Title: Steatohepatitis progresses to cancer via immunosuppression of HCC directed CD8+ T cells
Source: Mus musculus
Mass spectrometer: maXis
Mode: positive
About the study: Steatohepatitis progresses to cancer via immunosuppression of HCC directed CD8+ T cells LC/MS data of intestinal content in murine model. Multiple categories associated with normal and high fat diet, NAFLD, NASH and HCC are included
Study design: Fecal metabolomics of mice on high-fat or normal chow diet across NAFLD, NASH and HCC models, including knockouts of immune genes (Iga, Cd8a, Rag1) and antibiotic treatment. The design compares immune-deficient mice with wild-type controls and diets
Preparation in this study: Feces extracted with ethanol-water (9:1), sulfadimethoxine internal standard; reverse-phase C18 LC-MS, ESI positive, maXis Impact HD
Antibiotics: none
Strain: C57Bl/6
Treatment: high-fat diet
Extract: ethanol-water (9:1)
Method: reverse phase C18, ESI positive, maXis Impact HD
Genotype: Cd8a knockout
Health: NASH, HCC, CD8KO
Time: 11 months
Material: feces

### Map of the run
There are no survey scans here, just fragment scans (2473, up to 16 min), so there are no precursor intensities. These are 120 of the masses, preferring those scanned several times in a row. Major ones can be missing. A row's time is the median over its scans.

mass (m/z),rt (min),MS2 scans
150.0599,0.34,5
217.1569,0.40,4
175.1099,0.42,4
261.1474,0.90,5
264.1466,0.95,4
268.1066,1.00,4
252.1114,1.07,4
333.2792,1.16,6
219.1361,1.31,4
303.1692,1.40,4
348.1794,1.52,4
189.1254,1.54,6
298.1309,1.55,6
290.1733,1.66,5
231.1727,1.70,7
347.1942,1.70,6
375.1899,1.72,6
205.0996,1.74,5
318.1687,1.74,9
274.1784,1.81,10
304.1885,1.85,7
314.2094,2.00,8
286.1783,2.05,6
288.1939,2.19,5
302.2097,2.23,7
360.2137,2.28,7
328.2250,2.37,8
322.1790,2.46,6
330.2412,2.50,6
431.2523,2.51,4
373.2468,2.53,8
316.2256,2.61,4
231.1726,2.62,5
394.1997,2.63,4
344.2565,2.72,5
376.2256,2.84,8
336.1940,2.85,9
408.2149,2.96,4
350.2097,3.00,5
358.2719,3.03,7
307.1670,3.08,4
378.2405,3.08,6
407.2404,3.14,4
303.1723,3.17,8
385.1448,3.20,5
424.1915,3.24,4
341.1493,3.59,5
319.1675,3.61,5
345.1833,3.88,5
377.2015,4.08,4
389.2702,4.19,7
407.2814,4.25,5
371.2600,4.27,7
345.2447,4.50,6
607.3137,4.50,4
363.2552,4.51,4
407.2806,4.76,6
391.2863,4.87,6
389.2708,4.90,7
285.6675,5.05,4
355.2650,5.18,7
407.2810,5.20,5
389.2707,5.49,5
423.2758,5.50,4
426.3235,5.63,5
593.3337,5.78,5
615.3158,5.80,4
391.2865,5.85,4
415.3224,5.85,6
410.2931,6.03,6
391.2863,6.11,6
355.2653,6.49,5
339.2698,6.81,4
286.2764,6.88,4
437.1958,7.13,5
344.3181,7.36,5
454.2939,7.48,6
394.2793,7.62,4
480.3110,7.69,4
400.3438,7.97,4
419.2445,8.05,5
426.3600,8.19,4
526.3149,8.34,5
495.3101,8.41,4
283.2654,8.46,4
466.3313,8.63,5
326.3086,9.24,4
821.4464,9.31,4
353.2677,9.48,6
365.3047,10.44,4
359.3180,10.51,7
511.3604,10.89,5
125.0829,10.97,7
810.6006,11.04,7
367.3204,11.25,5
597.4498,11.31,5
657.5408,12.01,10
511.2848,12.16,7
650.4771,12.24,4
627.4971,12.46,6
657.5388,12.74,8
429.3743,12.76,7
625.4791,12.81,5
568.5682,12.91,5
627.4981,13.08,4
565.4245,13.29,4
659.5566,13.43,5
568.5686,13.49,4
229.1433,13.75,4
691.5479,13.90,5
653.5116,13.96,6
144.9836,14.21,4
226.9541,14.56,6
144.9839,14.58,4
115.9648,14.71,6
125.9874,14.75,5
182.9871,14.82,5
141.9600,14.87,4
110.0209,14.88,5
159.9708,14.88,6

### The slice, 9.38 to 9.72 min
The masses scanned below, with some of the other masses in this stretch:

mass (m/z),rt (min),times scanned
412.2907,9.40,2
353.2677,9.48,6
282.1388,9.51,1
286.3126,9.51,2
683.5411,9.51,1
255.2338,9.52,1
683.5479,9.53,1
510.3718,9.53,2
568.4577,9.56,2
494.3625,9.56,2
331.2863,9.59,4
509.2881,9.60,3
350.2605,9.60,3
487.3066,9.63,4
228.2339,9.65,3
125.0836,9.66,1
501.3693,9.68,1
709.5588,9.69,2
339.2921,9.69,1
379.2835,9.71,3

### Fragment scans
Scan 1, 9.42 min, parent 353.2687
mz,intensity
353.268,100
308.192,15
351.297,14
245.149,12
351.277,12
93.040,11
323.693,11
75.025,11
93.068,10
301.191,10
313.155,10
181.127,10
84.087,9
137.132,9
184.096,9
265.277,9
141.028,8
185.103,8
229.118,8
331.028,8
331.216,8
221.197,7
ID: Tentative composition C19H38NaO4+. Another ion of the same compound would help confirm this.

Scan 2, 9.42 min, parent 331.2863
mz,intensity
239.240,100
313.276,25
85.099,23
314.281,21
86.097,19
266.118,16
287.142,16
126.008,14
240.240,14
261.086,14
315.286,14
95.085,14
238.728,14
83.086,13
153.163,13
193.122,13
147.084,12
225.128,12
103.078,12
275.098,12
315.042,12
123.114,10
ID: Neutral losses: H2O to 313.276. Low-mass fragments fit 153.163 C11H21+, 86.097 C5H12N+, 83.086 C6H11+. Often a marker: 86.097 (leucine or isoleucine immonium); isomers are possible. No formula scored well. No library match.

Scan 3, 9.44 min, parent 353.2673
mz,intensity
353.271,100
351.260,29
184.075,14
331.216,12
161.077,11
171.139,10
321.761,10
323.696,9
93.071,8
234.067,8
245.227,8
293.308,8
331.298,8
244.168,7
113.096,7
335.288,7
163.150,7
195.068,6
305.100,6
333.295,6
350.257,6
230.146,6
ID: Low-mass fragments fit 163.150 C12H19+, 93.071 C7H9+. No formula scored well. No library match.

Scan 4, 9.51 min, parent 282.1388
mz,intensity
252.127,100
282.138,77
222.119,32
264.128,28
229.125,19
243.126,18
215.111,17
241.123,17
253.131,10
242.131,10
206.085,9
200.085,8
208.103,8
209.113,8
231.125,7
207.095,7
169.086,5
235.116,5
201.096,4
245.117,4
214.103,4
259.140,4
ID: Neutral losses: H2O to 264.128, CH2O to 252.127, C2H4O2 to 222.119. No formula scored well. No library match.

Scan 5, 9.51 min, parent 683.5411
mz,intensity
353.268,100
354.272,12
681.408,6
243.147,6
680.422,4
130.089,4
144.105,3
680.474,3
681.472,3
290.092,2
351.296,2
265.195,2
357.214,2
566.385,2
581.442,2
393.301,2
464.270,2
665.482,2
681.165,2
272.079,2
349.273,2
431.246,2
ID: Composition C38H76NaO8+; not identified further. A better scan would help confirm this.

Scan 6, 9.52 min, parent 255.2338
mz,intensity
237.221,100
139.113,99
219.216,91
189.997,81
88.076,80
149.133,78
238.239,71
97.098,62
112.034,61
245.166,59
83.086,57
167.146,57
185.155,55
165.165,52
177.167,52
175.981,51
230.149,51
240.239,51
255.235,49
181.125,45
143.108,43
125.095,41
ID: Tentative composition C16H31O2+. Much of the strong signal is not assigned to this ion.

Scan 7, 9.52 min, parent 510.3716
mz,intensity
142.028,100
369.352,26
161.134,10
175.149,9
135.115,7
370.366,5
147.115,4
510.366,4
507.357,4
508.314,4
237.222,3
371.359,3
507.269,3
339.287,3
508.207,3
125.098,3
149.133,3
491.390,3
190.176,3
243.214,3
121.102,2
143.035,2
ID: [M+H]+ of C29H52NO4P; probably CC(C)CCCC(C)C1CCC2C3CC=C4CC(OP(=O)(O)OCCN)CCC4(C)C3CCC12C or a near isomer. Likely class: Steroids and steroid derivatives.
Peak formulas, by exact mass:
147.115 C11H15+
161.134 C12H17+
175.149 C13H19+
369.352 C27H45+
510.366 precursor
Chance of each structure for C29H52NO4P [M+H]+:
CC(C)CCCC(C)C1CCC2C3CC=C4CC(OP(=O)(O)OCCN)CCC4(C)C3CCC12C 34%
other 66%

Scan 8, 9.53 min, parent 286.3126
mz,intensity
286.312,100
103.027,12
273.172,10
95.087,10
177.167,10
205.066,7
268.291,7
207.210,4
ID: Tentative composition C18H40NO+. A better scan would help confirm this.

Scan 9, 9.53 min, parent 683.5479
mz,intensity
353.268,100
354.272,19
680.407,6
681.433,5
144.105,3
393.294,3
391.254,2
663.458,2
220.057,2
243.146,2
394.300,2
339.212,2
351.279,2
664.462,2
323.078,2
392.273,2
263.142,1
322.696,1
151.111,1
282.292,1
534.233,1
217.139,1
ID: Composition C38H76NaO8+; not identified further. A better scan would help confirm this.

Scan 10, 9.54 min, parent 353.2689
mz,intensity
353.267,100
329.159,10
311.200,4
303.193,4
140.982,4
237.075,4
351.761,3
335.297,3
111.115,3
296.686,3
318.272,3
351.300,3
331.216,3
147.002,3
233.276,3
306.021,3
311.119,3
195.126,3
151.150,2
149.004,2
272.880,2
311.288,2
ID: Tentative composition C19H38NaO4+. Another ion of the same compound would help confirm this.

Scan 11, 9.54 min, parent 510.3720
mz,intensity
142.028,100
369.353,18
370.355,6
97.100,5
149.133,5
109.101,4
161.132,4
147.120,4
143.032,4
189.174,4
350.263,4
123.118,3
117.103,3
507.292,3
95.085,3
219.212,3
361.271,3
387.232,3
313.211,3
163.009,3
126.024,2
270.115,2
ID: [M+H]+ of C29H52NO4P; probably CC(C)CCCC(C)C1CCC2C3CC=C4CC(OP(=O)(O)OCCN)CCC4(C)C3CCC12C or a near isomer. Likely class: Steroids and steroid derivatives.
Peak formulas, by exact mass:
97.100 C7H13+
109.101 C8H13+
149.133 C11H17+
369.353 C27H45+
Chance of each structure for C29H52NO4P [M+H]+:
CC(C)CCCC(C)C1CCC2C3CC=C4CC(OP(=O)(O)OCCN)CCC4(C)C3CCC12C 34%
other 66%

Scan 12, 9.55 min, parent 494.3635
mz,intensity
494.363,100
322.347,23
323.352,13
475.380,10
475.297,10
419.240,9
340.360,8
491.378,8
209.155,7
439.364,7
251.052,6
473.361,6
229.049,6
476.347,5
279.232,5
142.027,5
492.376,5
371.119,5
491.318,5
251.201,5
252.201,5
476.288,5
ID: Composition C25H53NO6P+; not identified further. A better scan would help confirm this.

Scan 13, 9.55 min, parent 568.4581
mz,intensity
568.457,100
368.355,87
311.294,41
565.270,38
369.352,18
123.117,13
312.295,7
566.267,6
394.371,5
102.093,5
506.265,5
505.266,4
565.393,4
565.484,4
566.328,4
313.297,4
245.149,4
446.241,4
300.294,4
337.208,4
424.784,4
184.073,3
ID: Ion C33H62NO6+, likely [M+H]+ of C33H61NO6; structure open. A better scan would help confirm this.
Peak formulas, by exact mass:
102.093 C5H12NO+
123.117 C9H15+
311.294 C20H39O2+
368.355 C23H46NO2+
394.371 C25H48NO2+
568.457 precursor
Chance of each structure for C33H61NO6 [M+H]+:
CCCCCCCCCCCCCCCCCC(=O)OCCN1C(C)(C)CC(OC(=O)CCC(=O)O)CC1(C)C (in silico) 18%
other 82%

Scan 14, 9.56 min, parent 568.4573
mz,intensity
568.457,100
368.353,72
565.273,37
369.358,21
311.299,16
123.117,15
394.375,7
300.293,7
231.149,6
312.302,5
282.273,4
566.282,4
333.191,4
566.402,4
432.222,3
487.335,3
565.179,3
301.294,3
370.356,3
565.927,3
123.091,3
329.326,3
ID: Ion C33H62NO6+, likely [M+H]+ of C33H61NO6; structure open. A better scan would help confirm this.
Peak formulas, by exact mass:
123.117 C9H15+
300.293 C18H38NO2+
368.353 C23H46NO2+
568.457 precursor
Chance of each structure for C33H61NO6 [M+H]+:
CCCCCCCCCCCCCCCCCC(=O)OCCN1C(C)(C)CC(OC(=O)CCC(=O)O)CC1(C)C (in silico) 15%
other 85%

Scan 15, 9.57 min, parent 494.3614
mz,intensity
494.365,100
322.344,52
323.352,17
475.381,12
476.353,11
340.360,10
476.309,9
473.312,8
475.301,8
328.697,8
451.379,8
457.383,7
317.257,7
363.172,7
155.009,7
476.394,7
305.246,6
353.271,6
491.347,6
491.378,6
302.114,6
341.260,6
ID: Tentative composition C25H53NO6P+.
Peak formulas, by exact mass:
155.009 C3H8O5P+
322.344 C22H44N+
340.360 C22H46NO+
476.353 C25H51NO5P+ (loss of H2O)
494.365 precursor

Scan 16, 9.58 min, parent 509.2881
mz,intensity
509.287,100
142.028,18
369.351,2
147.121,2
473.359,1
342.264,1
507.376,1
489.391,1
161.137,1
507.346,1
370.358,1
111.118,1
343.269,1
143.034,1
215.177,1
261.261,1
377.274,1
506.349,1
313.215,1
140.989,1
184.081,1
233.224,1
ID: Tentative composition C29H42NaO6+. Another ion of the same compound would help confirm this.

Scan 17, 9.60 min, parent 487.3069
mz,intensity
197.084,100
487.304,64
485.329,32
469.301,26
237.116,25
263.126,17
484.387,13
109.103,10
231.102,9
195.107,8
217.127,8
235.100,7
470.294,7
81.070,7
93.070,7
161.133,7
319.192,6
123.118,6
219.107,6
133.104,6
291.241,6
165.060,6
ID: Composition C29H43O6+; not identified further. A better scan would help confirm this. Much of the strong signal is not assigned to this ion.

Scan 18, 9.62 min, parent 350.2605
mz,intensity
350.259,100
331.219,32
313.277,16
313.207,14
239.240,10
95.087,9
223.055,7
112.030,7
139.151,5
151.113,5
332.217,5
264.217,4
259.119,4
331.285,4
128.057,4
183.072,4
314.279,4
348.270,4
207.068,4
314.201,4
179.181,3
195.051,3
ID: Low-mass fragments fit 95.087 C7H11+. No formula scored well. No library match.

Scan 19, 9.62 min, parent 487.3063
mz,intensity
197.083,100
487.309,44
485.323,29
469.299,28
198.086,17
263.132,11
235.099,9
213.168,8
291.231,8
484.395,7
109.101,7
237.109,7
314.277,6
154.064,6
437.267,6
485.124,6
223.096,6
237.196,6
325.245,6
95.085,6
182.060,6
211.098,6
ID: Composition C29H43O6+; not identified further. A better scan would help confirm this. Much of the strong signal is not assigned to this ion.

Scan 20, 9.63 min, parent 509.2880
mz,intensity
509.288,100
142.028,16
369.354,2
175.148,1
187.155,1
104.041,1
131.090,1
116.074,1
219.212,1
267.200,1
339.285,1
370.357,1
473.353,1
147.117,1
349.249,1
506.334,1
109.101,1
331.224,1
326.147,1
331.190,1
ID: Composition C29H42NaO6+; not identified further. Another ion of the same compound would help confirm this.

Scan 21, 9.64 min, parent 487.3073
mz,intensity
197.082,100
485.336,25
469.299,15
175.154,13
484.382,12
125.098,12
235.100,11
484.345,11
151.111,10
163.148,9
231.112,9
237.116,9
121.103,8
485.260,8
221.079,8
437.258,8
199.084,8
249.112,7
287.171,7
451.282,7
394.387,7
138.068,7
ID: Tentative composition C29H43O6+.
Peak formulas, by exact mass:
125.098 C8H13O+
151.111 C10H15O+
163.148 C12H19+
197.082 C10H13O4+
221.079 C12H13O4+
249.112 C14H17O4+
451.282 C29H39O4+ (loss of 2 H2O)
469.299 C29H41O5+ (loss of H2O)
Chance of each structure for C29H42O6 [M+H]+:
Kendomycin, CC1=CC(C)CCC2OC(C3=C(O)C(=O)C(C)=C4OC(O)(C=C43)C(C)CC(C)C1)C(C)C(O)C2C 43%
other 57%

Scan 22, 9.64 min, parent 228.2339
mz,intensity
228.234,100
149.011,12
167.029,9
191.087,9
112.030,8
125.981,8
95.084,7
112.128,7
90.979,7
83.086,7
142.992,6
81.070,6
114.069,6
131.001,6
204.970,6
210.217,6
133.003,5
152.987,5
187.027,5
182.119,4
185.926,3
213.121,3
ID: Tentative composition C14H30NO+. A better scan would help confirm this.

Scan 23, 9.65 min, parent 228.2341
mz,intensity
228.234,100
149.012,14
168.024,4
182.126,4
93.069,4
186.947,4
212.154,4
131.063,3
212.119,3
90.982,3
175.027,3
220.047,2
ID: Tentative composition C14H30NO+. A better scan would help confirm this.

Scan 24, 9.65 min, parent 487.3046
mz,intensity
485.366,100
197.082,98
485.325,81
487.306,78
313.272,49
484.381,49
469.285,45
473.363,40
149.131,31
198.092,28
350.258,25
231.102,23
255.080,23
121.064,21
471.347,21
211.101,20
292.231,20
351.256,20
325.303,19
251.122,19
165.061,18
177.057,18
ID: Tentative composition C29H43O6+. A better scan would help confirm this. Much of the strong signal is not assigned to this ion.

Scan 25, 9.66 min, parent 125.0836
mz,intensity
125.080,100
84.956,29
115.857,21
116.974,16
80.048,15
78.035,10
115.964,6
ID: Ion C5H9N4+, likely [M+H]+ of C5H8N4; structure open.

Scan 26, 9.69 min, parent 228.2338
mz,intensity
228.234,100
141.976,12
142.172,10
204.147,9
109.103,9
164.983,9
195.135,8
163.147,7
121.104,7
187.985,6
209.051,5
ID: Tentative composition C14H30NO+. A better scan would help confirm this.

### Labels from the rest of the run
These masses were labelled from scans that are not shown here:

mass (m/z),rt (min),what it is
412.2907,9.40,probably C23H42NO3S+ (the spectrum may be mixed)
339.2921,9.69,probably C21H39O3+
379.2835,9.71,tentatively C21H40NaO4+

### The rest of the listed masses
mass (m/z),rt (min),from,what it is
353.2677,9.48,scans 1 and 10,tentatively C19H38NaO4+
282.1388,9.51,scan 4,unknown
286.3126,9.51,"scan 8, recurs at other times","tentatively C18H40NO+ (perhaps background, or a peak's tail)"
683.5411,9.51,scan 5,probably C38H76NaO8+
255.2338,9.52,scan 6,tentatively C16H31O2+ (the spectrum may be mixed)
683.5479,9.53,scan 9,probably C38H76NaO8+
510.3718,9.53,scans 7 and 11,"likely CC(C)CCCC(C)C1CCC2C3CC=C4CC(OP(=O)(O)OCCN)CCC4(C)C3CCC12C or an isomer, C29H52NO4P [M+H]+"
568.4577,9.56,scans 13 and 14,probably C33H61NO6 [M+H]+
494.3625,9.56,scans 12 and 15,probably C25H53NO6P+
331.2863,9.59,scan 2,unknown
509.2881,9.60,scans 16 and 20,tentatively C29H42NaO6+
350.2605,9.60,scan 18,unknown
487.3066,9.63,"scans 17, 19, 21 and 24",probably C29H43O6+ (the spectrum may be mixed)
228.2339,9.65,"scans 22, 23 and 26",tentatively C14H30NO+
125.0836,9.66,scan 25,probably C5H8N4 [M+H]+
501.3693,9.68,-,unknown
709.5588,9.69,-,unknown